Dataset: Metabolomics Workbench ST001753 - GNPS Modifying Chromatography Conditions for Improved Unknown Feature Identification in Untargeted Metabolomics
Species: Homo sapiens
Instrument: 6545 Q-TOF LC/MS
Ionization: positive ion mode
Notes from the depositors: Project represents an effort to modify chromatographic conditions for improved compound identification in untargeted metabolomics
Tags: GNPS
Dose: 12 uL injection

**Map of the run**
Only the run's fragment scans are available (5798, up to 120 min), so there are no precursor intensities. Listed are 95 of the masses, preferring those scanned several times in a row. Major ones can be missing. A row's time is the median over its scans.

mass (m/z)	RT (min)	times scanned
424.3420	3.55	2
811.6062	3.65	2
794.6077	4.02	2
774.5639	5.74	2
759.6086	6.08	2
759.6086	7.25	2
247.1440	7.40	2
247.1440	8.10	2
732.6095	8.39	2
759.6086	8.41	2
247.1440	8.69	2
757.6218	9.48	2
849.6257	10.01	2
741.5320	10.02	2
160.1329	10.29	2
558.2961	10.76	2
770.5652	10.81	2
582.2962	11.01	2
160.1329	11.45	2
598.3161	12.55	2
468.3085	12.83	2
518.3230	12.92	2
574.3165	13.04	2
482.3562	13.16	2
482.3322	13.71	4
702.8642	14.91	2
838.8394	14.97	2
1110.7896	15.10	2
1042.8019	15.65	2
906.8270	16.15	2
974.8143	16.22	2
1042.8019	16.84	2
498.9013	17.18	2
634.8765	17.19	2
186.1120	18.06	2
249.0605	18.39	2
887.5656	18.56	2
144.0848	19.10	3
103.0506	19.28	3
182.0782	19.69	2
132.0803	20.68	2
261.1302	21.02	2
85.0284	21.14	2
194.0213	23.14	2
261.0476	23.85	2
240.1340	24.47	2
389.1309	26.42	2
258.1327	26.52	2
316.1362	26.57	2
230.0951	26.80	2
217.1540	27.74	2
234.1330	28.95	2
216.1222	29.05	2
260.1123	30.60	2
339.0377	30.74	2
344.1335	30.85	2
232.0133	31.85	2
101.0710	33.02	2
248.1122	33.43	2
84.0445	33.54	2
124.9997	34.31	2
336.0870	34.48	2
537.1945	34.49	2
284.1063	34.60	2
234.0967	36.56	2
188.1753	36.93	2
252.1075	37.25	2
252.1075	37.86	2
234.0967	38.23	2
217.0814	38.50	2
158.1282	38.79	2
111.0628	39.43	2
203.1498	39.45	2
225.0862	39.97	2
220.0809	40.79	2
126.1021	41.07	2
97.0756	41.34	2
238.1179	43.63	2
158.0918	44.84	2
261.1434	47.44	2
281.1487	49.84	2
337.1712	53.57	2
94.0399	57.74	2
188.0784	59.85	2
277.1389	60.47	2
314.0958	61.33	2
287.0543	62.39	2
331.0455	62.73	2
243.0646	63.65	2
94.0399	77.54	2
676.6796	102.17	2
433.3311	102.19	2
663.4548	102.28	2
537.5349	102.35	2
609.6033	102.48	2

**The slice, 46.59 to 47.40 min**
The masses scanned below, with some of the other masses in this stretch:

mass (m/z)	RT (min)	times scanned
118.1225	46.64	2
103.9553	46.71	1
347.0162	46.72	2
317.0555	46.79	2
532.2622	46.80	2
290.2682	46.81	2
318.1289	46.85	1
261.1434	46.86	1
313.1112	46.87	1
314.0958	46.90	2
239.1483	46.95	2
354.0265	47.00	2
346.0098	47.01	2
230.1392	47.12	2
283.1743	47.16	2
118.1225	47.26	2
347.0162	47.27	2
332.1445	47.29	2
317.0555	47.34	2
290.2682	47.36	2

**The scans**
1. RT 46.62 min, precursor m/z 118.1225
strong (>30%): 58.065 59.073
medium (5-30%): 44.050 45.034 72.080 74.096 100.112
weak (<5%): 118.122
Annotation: Likely N,N-Diethylethanolamine, CCN(CC)CCO (C6H15NO, [M+H]+). Estimated probability 0.80.
Fragment ions: 118.122 C6H16NO+ (precursor); 100.112 C6H14N+; 74.096 C4H12N+; 72.080 C4H10N+; 58.065 C3H8N+; 45.034 C2H5O+; 44.050 C2H6N+
Structure candidates for C6H15NO [M+H]+, most likely first: N,N-Diethylethanolamine, CCN(CC)CCO: 80%; something else: 20%

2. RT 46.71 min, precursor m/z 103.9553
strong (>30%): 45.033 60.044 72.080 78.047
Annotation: Unknown.

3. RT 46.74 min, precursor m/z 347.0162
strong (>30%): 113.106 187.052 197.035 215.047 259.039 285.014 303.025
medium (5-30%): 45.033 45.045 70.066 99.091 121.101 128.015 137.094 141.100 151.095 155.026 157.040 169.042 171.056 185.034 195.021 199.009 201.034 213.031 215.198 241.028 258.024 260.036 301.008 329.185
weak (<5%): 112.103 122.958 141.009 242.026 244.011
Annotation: Losses from the precursor: CO2 to 303.025. By mass alone: 121.101 C9H13+, 113.106 C6H13N2+, 99.091 C5H11N2+, 70.066 C4H8N+, 45.033 C2H5O+. Possible markers: 70.066 (proline immonium).

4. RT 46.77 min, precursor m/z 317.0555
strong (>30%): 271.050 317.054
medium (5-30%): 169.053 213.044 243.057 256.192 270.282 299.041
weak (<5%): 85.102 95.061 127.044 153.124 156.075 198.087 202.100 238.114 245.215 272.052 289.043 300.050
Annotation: Losses from the precursor: CH2O2 to 271.050, C2H2O3 to 243.057. By mass alone: 85.102 C6H13+. Tentative formulas, best first: C10H13N4O6S+, score 0.18.

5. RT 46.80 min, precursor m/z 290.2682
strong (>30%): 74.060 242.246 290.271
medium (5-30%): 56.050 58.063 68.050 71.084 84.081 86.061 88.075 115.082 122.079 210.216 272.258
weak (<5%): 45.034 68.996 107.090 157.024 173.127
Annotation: Losses from the precursor: H2O to 272.258. Tentative formulas, best first: C16H36NO3+, score 0.88. Under C16H36NO3+: assigned product ions: 272.258 C16H34NO2+, 242.246 C15H32NO+, 88.075 C4H10NO+, 86.061 C4H8NO+, 84.081 C5H10N+, 74.060 C3H8NO+, 71.084 C5H11+, 68.050 C4H6N+, 56.050 C3H6N+.

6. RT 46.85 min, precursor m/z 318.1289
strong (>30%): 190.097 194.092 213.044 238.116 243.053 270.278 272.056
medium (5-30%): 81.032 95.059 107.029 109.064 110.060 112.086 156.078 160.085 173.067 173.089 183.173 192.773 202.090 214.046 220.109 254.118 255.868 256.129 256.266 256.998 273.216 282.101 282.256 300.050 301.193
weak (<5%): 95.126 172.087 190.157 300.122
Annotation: Best ion formula, uncertain: C12H20N3O7+. This scan alone may not settle the call.

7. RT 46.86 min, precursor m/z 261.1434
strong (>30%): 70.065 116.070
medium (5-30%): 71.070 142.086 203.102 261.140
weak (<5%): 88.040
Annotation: Best ion formula, uncertain: C11H21N2O5+. This scan alone may not settle the call. Estimated probability 0.60.
Fragment ions: 203.102 C8H15N2O4+; 142.086 C7H12NO2+; 116.070 C5H10NO2+; 88.040 C3H6NO2+; 70.065 C4H8N+

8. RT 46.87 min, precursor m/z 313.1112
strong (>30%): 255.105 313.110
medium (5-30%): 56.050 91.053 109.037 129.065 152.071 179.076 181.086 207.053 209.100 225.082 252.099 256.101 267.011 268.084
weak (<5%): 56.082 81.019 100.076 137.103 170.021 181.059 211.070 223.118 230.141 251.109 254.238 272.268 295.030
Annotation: Best ion formula, uncertain: C10H18N4NaO6+. Estimated probability 0.53.
Fragment ions: 313.110 C10H18N4NaO6+ (precursor); 255.105 C8H16N4NaO4+; 225.082 C5H13N4O6+; 209.100 C7H14N4NaO2+; 152.071 C8H10NO2+; 129.065 C5H9N2O2+; 109.037 C3H6N2NaO+; 100.076 C5H10NO+; 56.050 C3H6N+
Structure candidates for C10H18N4O6 [M+Na]+, most likely first: NC(=O)CN(CCN(CC(N)=O)CC(=O)O)CC(=O)O: 28%; something else: 72%

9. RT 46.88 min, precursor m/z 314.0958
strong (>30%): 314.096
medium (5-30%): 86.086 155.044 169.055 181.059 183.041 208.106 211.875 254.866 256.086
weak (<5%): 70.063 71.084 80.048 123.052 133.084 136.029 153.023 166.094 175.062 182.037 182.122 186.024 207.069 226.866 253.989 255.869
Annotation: Best ion formula, uncertain: C10H17N3NaO7+. This scan alone may not settle the call.

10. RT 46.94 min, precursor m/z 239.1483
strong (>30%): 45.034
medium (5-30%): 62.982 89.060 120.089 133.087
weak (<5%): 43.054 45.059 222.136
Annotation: Likely pentaethylene glycol, OCCOCCOCCOCCOCCO or a close isomer (C10H22O6, [M+H]+). Estimated probability 0.79.
Fragment ions: 89.060 C4H9O2+; 45.034 C2H5O+
Structure candidates for C10H22O6 [M+H]+, most likely first: pentaethylene glycol, OCCOCCOCCOCCOCCO: 38%; something else: 62%

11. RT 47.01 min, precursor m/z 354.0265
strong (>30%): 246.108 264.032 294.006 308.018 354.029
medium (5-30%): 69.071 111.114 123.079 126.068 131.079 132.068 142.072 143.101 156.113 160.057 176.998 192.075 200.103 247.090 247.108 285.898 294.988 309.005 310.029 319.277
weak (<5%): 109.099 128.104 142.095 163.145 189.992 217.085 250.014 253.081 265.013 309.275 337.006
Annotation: Losses from the precursor: CH3NO to 309.005, C2H4O2 to 294.006.

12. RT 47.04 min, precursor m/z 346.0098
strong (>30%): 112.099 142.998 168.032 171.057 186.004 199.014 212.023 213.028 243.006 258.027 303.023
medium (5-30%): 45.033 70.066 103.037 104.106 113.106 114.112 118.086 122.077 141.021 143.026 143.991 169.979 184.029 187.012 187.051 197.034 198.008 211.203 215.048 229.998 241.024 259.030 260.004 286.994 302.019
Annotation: Losses from the precursor: CO2 to 302.019, C6H8O6 to 169.979. By mass alone: 142.998 C5H3O5+, 118.086 C5H12NO2+, 104.106 C5H14NO+, 45.033 C2H5O+. Possible markers: 104.106 (choline).

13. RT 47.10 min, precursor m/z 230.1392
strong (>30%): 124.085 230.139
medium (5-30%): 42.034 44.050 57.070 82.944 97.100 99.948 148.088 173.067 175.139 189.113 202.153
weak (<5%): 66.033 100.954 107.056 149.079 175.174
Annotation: Composition C12H16N5+; not identified further. This scan alone may not settle the call.

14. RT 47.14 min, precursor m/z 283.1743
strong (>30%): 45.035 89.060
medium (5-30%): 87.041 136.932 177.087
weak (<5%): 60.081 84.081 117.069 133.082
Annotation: Best ion formula, uncertain: C12H27O7+. This scan alone may not settle the call.

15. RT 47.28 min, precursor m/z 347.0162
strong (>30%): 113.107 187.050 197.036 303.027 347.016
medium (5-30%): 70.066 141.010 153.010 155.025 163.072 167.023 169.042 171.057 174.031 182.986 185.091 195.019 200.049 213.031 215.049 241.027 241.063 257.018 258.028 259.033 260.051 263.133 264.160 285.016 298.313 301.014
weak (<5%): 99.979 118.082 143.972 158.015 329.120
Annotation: Best ion formula, uncertain: C10H16N2NaO4S3+. This scan alone may not settle the call. Estimated probability 0.82.
Fragment ions: 347.016 C10H16N2NaO4S3+ (precursor); 303.027 C9H16N2NaO2S3+; 285.016 C9H14N2NaOS3+; 259.033 C10H13NO3S2+•; 241.027 C7H10N2NaO4S+; 215.049 C8H11N2O3S+; 213.031 C6H10N2NaO3S+; 200.049 C9H12O3S+•; 197.036 C6H10N2NaO2S+; 195.019 C6H8N2NaO2S+; 185.091 C8H13N2O3+; 171.057 C5H12N2NaOS+; 163.072 C8H12NaO2+; 155.025 C4H8N2NaOS+; 153.010 C4H6N2NaOS+; 143.972 C2H3NNaO3S+; 141.010 C3H6N2NaOS+; 113.107 C6H13N2+

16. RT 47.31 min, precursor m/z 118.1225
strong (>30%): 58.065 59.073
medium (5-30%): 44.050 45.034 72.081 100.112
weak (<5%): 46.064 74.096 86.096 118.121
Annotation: Likely N,N-Diethylethanolamine, CCN(CC)CCO (C6H15NO, [M+H]+). Estimated probability 0.80. Class: Organonitrogen compounds.
Fragment ions: 118.121 C6H16NO+ (precursor); 100.112 C6H14N+; 72.081 C4H10N+; 58.065 C3H8N+; 45.034 C2H5O+; 44.050 C2H6N+
Structure candidates for C6H15NO [M+H]+, most likely first: N,N-Diethylethanolamine, CCN(CC)CCO: 80%; something else: 20%

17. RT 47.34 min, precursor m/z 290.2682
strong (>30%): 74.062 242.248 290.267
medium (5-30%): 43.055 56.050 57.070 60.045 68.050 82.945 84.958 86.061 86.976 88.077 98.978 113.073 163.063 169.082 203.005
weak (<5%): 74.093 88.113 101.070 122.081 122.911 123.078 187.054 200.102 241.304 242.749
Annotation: Likely formula C16H35NO3 ([M+H]+, ion C16H36NO3+).

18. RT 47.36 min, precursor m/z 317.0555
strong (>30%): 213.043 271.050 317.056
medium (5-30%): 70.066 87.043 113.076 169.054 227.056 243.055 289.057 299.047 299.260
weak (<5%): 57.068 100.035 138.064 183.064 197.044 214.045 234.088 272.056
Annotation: Losses from the precursor: CH2O2 to 271.050. By mass alone: 70.066 C4H8N+. Possible markers: 70.066 (proline immonium). Tentative formulas, best first: C10H13N4O6S+, score 0.12.

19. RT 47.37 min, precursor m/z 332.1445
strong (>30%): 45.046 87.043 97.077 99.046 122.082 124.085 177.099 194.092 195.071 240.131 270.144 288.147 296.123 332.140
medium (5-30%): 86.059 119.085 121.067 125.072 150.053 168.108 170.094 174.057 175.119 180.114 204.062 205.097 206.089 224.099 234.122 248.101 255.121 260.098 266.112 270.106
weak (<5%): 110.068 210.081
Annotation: Losses from the precursor: 2 H2O to 296.123. By mass alone: 122.082 C4H12NO3+, 119.085 C9H11+, 87.043 C4H7O2+, 86.059 C4H8NO+. Tentative formulas, best first: C13H22N3O7+, score 0.19.

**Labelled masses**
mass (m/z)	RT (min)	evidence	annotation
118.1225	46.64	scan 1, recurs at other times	likely N,N-Diethylethanolamine, C6H15NO [M+H]+, usually a lab contaminant (perhaps background, or a peak's tail)
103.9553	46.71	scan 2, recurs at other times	unknown (perhaps background, or a peak's tail)
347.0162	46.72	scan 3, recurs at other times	unknown (perhaps background, or a peak's tail)
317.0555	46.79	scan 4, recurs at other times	unknown (perhaps background, or a peak's tail)
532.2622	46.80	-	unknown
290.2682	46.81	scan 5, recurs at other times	unknown (perhaps background, or a peak's tail)
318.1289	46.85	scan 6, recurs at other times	tentatively C12H20N3O7+ (perhaps background, or a peak's tail)
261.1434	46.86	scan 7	tentatively C11H21N2O5+
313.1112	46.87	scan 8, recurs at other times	tentatively C10H18N4NaO6+ (perhaps background, or a peak's tail)
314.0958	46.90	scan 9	tentatively C10H17N3NaO7+
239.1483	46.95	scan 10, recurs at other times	likely pentaethylene glycol or an isomer, C10H22O6 [M+H]+, usually a lab contaminant (perhaps background, or a peak's tail)
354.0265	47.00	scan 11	unknown
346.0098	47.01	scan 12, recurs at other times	unknown (perhaps background, or a peak's tail)
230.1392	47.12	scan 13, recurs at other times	probably C12H16N5+ (perhaps background, or a peak's tail)
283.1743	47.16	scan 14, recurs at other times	tentatively C12H27O7+ (perhaps background, or a peak's tail)
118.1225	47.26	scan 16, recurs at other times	likely N,N-Diethylethanolamine, C6H15NO [M+H]+, usually a lab contaminant (perhaps background, or a peak's tail)
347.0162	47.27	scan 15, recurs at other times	tentatively C10H16N2NaO4S3+ (perhaps background, or a peak's tail)
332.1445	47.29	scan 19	unknown
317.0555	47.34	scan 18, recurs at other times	unknown (perhaps background, or a peak's tail)
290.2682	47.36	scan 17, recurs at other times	probably C16H35NO3 [M+H]+ (perhaps background, or a peak's tail)